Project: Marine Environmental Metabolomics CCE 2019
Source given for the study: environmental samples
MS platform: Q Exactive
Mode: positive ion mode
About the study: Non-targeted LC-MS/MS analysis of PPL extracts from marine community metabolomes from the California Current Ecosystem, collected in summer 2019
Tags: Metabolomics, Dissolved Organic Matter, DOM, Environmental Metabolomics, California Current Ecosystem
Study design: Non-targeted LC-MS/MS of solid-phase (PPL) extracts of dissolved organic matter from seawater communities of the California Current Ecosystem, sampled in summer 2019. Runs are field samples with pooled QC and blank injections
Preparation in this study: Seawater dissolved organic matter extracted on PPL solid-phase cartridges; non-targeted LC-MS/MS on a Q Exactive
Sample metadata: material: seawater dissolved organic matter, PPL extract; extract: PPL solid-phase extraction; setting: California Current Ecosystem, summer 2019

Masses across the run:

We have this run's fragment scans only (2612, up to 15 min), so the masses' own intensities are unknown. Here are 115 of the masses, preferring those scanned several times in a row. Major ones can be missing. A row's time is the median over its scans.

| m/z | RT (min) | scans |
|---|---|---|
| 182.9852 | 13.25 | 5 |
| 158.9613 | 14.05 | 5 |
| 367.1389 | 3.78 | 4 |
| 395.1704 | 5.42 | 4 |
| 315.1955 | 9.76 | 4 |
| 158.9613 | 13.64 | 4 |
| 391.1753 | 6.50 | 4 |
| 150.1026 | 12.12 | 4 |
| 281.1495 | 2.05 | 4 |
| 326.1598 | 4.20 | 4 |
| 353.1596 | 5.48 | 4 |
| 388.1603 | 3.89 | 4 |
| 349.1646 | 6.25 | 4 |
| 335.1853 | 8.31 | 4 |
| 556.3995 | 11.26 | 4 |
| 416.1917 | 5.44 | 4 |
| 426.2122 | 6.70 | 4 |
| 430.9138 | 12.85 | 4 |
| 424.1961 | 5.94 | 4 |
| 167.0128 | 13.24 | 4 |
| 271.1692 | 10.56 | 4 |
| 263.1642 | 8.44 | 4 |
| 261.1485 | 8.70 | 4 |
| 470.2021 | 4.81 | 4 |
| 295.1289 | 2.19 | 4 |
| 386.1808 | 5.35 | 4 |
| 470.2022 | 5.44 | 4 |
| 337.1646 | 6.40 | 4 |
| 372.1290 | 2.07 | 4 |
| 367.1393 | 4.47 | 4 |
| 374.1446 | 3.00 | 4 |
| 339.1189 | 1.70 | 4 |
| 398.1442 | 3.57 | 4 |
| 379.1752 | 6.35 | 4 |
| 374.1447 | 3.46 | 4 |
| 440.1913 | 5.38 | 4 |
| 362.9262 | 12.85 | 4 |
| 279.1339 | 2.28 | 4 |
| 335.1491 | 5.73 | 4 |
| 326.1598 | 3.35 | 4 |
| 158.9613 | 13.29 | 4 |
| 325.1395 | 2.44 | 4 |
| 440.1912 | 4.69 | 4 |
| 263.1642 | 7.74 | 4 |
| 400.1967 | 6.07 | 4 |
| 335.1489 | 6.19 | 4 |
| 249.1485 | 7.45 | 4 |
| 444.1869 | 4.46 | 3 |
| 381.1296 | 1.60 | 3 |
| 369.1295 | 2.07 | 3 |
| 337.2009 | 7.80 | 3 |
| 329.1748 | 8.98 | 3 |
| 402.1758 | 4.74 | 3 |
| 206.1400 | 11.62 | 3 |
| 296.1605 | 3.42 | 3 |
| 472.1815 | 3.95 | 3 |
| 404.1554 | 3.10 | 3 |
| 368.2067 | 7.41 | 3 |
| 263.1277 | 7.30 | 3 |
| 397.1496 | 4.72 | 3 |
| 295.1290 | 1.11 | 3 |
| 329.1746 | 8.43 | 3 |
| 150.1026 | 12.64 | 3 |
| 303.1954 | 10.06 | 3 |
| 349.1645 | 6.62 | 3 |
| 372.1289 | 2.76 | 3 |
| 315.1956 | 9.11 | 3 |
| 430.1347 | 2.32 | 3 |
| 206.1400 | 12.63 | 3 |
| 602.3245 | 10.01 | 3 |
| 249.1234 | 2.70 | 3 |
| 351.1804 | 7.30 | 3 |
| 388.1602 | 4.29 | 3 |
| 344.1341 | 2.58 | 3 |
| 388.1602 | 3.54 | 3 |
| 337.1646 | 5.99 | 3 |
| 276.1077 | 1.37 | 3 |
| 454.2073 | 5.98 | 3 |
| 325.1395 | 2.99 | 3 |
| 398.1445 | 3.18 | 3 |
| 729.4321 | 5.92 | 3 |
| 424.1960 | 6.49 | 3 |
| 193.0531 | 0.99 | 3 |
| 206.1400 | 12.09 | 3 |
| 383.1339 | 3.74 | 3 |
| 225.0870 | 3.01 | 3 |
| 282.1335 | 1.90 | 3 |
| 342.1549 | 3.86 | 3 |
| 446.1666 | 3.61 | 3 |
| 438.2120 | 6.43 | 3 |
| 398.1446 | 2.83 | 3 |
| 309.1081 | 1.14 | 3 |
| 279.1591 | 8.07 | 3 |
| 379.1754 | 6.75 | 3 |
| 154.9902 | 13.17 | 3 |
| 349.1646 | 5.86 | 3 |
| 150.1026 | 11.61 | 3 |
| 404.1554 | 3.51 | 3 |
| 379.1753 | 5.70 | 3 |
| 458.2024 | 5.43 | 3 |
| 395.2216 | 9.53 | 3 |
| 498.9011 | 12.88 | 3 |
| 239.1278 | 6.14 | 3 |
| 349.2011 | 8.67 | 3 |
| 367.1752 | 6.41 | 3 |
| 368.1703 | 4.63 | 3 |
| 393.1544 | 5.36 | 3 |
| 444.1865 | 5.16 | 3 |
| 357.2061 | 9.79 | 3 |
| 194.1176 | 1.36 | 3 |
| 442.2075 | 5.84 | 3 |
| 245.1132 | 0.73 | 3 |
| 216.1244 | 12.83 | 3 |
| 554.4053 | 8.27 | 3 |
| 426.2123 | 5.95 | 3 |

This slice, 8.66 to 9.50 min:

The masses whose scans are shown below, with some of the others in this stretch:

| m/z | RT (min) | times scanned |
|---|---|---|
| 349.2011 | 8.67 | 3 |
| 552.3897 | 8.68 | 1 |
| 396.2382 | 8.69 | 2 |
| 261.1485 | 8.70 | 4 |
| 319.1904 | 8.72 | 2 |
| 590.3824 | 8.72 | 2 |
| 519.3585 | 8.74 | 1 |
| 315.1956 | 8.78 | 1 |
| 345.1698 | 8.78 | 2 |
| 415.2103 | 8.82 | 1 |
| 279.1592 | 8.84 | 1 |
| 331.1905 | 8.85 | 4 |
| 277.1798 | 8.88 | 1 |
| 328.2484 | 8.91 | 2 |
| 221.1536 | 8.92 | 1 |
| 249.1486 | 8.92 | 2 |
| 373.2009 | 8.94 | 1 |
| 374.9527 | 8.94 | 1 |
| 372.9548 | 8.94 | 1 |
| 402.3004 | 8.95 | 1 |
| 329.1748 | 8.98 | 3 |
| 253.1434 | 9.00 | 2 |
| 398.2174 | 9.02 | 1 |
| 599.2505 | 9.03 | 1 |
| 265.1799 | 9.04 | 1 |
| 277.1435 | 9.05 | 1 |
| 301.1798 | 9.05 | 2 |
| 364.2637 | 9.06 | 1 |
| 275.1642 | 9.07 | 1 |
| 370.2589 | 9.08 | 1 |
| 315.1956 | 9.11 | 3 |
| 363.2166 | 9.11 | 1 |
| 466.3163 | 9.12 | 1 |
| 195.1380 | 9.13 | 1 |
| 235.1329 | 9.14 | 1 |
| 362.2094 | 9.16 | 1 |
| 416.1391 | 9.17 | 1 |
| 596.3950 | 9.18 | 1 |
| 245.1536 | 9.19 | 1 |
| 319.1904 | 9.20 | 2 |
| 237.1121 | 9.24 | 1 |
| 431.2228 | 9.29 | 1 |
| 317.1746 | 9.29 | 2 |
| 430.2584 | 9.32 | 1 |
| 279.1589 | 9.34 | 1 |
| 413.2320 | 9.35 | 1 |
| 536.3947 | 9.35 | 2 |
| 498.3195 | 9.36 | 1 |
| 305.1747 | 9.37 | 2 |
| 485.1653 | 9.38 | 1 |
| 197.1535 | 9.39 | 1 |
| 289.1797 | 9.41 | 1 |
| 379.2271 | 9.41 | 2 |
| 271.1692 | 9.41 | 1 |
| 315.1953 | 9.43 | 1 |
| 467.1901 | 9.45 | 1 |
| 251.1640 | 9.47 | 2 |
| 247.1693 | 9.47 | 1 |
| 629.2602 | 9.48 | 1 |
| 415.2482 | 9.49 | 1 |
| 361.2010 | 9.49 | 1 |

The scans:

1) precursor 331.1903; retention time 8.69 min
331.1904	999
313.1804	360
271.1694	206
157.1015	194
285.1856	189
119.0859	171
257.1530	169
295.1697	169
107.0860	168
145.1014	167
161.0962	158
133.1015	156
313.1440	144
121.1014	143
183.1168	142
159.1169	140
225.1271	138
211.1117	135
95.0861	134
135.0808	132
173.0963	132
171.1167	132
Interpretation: Composition C20H27O4+; not identified further.

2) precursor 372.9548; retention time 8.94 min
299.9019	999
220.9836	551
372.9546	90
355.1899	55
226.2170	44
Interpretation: C13H15Br2N2O+; most likely C13H14Br2N2O as [M+H]+. No structure assigned.

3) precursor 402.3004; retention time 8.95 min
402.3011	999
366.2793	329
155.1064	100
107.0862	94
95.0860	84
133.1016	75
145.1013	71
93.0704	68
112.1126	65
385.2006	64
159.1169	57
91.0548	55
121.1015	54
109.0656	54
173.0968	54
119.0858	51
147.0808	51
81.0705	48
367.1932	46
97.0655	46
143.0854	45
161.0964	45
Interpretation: Composition C25H40NO3+; not identified further.

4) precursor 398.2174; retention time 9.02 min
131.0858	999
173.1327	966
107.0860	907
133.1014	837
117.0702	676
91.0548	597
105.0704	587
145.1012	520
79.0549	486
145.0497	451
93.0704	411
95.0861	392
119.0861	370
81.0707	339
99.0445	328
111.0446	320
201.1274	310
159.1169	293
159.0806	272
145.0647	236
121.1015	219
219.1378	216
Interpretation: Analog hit: a known compound | CC1CCC2(C)C(CC(O)C(O)C23CO3)C1(C)CCC1=CC(=O)OC1O | [M+NH4]+ | delta +13.9793 | +O -H2. Likely C20H28O7, observed as [M+NH4]+. The formula is firmer than the structure.

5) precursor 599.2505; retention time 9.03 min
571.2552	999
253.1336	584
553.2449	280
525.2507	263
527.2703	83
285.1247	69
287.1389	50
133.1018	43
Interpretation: Composition C33H35N4O7+; not identified further.

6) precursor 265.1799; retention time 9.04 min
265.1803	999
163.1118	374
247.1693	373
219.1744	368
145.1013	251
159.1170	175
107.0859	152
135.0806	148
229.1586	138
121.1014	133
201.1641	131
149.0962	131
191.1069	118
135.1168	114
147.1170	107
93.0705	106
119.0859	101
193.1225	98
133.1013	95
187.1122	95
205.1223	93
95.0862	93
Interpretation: Assigned product ions: 247.1693 C16H23O2+, 219.1744 C15H23O+, 163.1118 C11H15O+. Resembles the [M+H]+ spectrum of Damsin (C=C1C(=O)OC2C1CCC(C)C1CCC(=O)C12C, m/z 249.1485); the precursor differs by +CH4. So [M+H]+ of C16H24O3. Treat the relationship as a lead only.

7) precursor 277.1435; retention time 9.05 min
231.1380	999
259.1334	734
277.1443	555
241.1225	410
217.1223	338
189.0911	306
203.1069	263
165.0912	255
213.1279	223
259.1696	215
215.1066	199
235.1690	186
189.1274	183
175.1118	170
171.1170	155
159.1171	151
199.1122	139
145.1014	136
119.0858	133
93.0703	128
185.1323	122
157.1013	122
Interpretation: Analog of Terrecyclic Acid (C=C1C(=O)CC2C3CCC(C(=O)O)C12CC3(C)C); mass difference +27.9949, +CO. Likely C16H20O4, observed as [M+H]+. The link is tentative.

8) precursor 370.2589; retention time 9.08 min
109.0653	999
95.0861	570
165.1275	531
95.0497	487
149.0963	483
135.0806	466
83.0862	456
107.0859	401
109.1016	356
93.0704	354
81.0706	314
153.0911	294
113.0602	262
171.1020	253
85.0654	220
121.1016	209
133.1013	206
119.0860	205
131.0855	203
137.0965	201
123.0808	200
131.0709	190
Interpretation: C20H36NO5+; most likely C20H32O5 as [M+NH4]+. No structure assigned.

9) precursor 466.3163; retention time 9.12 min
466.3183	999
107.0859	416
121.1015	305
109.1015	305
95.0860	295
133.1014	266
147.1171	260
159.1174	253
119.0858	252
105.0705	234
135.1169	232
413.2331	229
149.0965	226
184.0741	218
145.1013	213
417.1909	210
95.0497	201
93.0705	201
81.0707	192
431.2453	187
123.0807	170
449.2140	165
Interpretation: Level 4: C26H44NO6+.

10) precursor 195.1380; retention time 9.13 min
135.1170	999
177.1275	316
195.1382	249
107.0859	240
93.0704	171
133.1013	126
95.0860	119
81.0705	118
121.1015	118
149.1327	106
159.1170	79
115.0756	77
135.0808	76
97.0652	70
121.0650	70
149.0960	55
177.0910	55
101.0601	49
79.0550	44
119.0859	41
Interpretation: Composition C12H19O2+; not identified further.

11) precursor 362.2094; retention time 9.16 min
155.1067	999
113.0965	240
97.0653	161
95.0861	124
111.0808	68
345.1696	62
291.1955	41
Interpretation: Low-mass fragments fit 155.1067 C9H15O2+, 113.0965 C7H13O+, 111.0808 C7H11O+, 97.0653 C6H9O+, 95.0861 C7H11+. Candidate ion formulas, none certain: C17H33NO5P+, score 0.45.

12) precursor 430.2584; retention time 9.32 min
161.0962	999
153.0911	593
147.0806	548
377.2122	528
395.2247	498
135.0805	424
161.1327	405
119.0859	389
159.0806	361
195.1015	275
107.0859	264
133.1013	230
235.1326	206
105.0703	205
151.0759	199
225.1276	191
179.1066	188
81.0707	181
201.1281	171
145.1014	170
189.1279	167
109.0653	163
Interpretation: C25H36NO5+; most likely C25H32O5 as [M+NH4]+. No structure assigned.

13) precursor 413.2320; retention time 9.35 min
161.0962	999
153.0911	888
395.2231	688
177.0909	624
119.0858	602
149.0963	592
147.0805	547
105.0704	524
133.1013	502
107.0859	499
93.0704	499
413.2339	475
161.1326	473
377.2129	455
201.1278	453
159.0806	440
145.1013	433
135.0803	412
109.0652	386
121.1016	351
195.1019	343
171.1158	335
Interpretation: Appears at about the same time as scan 12, and together they fit one molecule, C25H32O5, as [M+NH4]+ there and [M+H]+ here. That would make the ion C25H33O5+.

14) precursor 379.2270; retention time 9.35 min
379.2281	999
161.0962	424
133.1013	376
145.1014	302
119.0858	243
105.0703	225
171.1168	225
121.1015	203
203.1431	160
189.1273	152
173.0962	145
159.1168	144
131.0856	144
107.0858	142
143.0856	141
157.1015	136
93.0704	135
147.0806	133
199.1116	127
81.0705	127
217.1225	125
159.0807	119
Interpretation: Assigned product ions: 189.1273 C13H17O+, 171.1168 C13H15+, 119.0858 C9H11+, 105.0703 C8H9+. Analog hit: 4-Androsten-11beta-ol-3,17-dione | CC12CC(O)C3C(CCC4=CC(=O)CCC43C)C1CCC2=O | [M+H]+ | delta +76.0313 | +C6H4. Likely C25H30O3, observed as [M+H]+. Treat the relationship as a lead only.

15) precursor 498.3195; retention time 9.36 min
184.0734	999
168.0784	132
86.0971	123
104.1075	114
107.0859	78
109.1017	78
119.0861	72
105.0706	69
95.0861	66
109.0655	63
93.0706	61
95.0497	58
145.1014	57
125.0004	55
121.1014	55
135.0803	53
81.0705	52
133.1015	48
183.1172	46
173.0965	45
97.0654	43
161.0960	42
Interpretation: Composition C23H49NO8P+; not identified further.

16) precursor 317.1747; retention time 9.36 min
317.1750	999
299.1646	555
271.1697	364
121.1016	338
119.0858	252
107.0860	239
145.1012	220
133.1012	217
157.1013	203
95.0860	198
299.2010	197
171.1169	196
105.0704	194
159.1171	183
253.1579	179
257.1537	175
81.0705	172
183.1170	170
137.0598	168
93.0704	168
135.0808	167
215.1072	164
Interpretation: C19H25O4+; most likely C19H24O4 as [M+H]+. No structure assigned.

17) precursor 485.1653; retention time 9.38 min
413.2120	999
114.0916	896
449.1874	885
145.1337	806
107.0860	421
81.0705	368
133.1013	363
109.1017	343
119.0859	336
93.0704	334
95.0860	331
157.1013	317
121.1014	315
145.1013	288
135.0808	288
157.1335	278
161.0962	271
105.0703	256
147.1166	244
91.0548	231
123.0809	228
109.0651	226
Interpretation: Low-mass fragments fit 145.1337 C7H17N2O+, 114.0916 C6H12NO+, 109.1017 C8H13+, 107.0860 C8H11+, 81.0705 C6H9+.

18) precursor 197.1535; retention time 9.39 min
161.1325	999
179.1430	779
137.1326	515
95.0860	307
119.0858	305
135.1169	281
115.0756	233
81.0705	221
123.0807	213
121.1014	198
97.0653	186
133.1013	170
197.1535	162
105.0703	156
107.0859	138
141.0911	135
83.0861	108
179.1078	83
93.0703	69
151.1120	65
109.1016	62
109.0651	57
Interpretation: Level 3: related to the [M+H-H2O]+ ion of 3-hydroxylauric acid, CCCCCCCCCC(O)CC(=O)O, with -H2 (-2.0157 Da). Ion formula C12H21O2+. The scaffold is a hypothesis.

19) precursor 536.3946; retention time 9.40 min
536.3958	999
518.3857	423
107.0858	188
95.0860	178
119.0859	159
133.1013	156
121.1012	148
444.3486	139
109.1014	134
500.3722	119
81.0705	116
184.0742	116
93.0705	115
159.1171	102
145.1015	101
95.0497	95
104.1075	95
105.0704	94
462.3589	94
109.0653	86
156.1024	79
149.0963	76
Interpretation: Composition C31H54NO6+; not identified further.

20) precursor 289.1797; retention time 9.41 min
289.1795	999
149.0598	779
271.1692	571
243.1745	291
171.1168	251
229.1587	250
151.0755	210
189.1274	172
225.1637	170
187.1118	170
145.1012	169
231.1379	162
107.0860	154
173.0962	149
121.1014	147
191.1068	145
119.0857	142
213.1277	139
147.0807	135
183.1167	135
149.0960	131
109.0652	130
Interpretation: C18H25O3+; most likely C18H24O3 as [M+H]+. No structure assigned.

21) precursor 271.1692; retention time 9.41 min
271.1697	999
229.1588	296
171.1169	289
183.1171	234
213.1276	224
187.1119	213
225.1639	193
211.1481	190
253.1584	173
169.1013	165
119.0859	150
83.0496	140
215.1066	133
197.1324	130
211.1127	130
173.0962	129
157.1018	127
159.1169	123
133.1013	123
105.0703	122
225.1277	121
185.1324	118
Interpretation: Assigned product ions: 229.1588 C16H21O+, 171.1169 C13H15+. Composition C18H23O2+; not identified further.

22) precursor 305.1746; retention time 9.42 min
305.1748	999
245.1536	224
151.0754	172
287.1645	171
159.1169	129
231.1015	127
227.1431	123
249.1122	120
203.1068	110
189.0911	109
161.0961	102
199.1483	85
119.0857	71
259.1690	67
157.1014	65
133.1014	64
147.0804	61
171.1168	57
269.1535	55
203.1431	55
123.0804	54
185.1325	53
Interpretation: Composition C18H25O4+; not identified further.

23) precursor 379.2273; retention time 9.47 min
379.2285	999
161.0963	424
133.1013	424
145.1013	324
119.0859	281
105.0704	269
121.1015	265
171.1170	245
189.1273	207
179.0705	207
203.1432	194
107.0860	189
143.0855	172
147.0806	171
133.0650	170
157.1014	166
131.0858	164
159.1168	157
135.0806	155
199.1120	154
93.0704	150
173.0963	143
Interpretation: Composition C25H31O3+; not identified further.

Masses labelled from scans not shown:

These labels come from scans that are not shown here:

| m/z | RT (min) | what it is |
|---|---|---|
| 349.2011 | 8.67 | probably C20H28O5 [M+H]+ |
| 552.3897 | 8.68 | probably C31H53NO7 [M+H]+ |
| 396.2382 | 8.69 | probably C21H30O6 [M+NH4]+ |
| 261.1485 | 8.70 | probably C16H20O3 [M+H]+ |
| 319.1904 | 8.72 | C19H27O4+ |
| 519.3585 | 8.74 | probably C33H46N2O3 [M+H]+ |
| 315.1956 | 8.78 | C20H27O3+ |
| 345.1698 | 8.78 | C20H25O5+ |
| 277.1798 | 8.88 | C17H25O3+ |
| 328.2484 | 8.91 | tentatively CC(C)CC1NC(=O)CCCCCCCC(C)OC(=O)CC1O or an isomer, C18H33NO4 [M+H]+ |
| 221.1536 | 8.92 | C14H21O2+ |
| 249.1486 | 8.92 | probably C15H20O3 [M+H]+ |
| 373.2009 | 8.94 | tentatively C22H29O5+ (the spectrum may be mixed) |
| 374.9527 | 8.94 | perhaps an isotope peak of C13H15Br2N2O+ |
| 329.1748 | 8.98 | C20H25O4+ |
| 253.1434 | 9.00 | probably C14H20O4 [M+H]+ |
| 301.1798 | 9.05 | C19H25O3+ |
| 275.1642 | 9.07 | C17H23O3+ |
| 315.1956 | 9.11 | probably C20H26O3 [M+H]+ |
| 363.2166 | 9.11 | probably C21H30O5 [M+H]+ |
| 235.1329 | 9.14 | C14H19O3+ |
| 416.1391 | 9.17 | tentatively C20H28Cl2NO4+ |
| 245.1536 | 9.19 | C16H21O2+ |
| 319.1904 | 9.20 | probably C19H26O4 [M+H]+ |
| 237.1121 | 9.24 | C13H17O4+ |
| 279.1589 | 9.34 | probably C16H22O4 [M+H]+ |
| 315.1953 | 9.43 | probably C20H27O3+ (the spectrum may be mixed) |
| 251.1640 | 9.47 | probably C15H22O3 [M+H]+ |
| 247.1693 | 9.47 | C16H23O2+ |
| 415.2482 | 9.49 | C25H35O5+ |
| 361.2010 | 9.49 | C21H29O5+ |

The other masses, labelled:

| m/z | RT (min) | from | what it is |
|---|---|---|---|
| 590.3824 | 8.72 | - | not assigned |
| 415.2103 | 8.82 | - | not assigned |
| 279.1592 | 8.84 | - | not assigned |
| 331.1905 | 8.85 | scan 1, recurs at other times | C20H27O4+ (perhaps background, or a peak's tail) |
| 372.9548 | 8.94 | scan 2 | probably C13H14Br2N2O [M+H]+ |
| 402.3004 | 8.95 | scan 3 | C25H40NO3+ |
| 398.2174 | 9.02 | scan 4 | probably C20H28O7 [M+NH4]+ |
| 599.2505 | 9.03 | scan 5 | C33H35N4O7+ |
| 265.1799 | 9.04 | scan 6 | probably C16H24O3 [M+H]+ |
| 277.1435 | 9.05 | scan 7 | probably C16H20O4 [M+H]+ |
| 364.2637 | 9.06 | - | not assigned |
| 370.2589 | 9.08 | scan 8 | probably C20H32O5 [M+NH4]+ |
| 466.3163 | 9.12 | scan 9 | C26H44NO6+ |
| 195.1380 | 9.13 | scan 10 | C12H19O2+ |
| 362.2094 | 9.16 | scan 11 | not assigned |
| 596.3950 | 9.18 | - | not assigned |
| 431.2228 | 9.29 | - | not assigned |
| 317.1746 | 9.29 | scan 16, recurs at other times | probably C19H24O4 [M+H]+ (perhaps background, or a peak's tail) |
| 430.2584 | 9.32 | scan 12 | probably C25H32O5 [M+NH4]+ |
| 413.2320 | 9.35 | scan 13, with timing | probably [M+H]+ of the molecule that gives 430.2584 (C25H32O5) |
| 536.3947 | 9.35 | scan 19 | C31H54NO6+ |
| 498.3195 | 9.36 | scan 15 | C23H49NO8P+ |
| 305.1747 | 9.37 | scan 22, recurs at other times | C18H25O4+ (perhaps background, or a peak's tail) |
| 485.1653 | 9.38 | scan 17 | not assigned |
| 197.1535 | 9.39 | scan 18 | C12H21O2+ |
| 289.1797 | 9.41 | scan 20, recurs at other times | probably C18H24O3 [M+H]+ (perhaps background, or a peak's tail) |
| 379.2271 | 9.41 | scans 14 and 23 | probably C25H30O3 [M+H]+ |
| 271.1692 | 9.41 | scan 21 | C18H23O2+ |
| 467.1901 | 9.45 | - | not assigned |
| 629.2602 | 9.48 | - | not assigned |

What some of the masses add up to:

- At 9.32 min, 2 masses probably come from one molecule, C25H32O5: 430.2584 [M+NH4]+ and 413.2320 [M+H]+.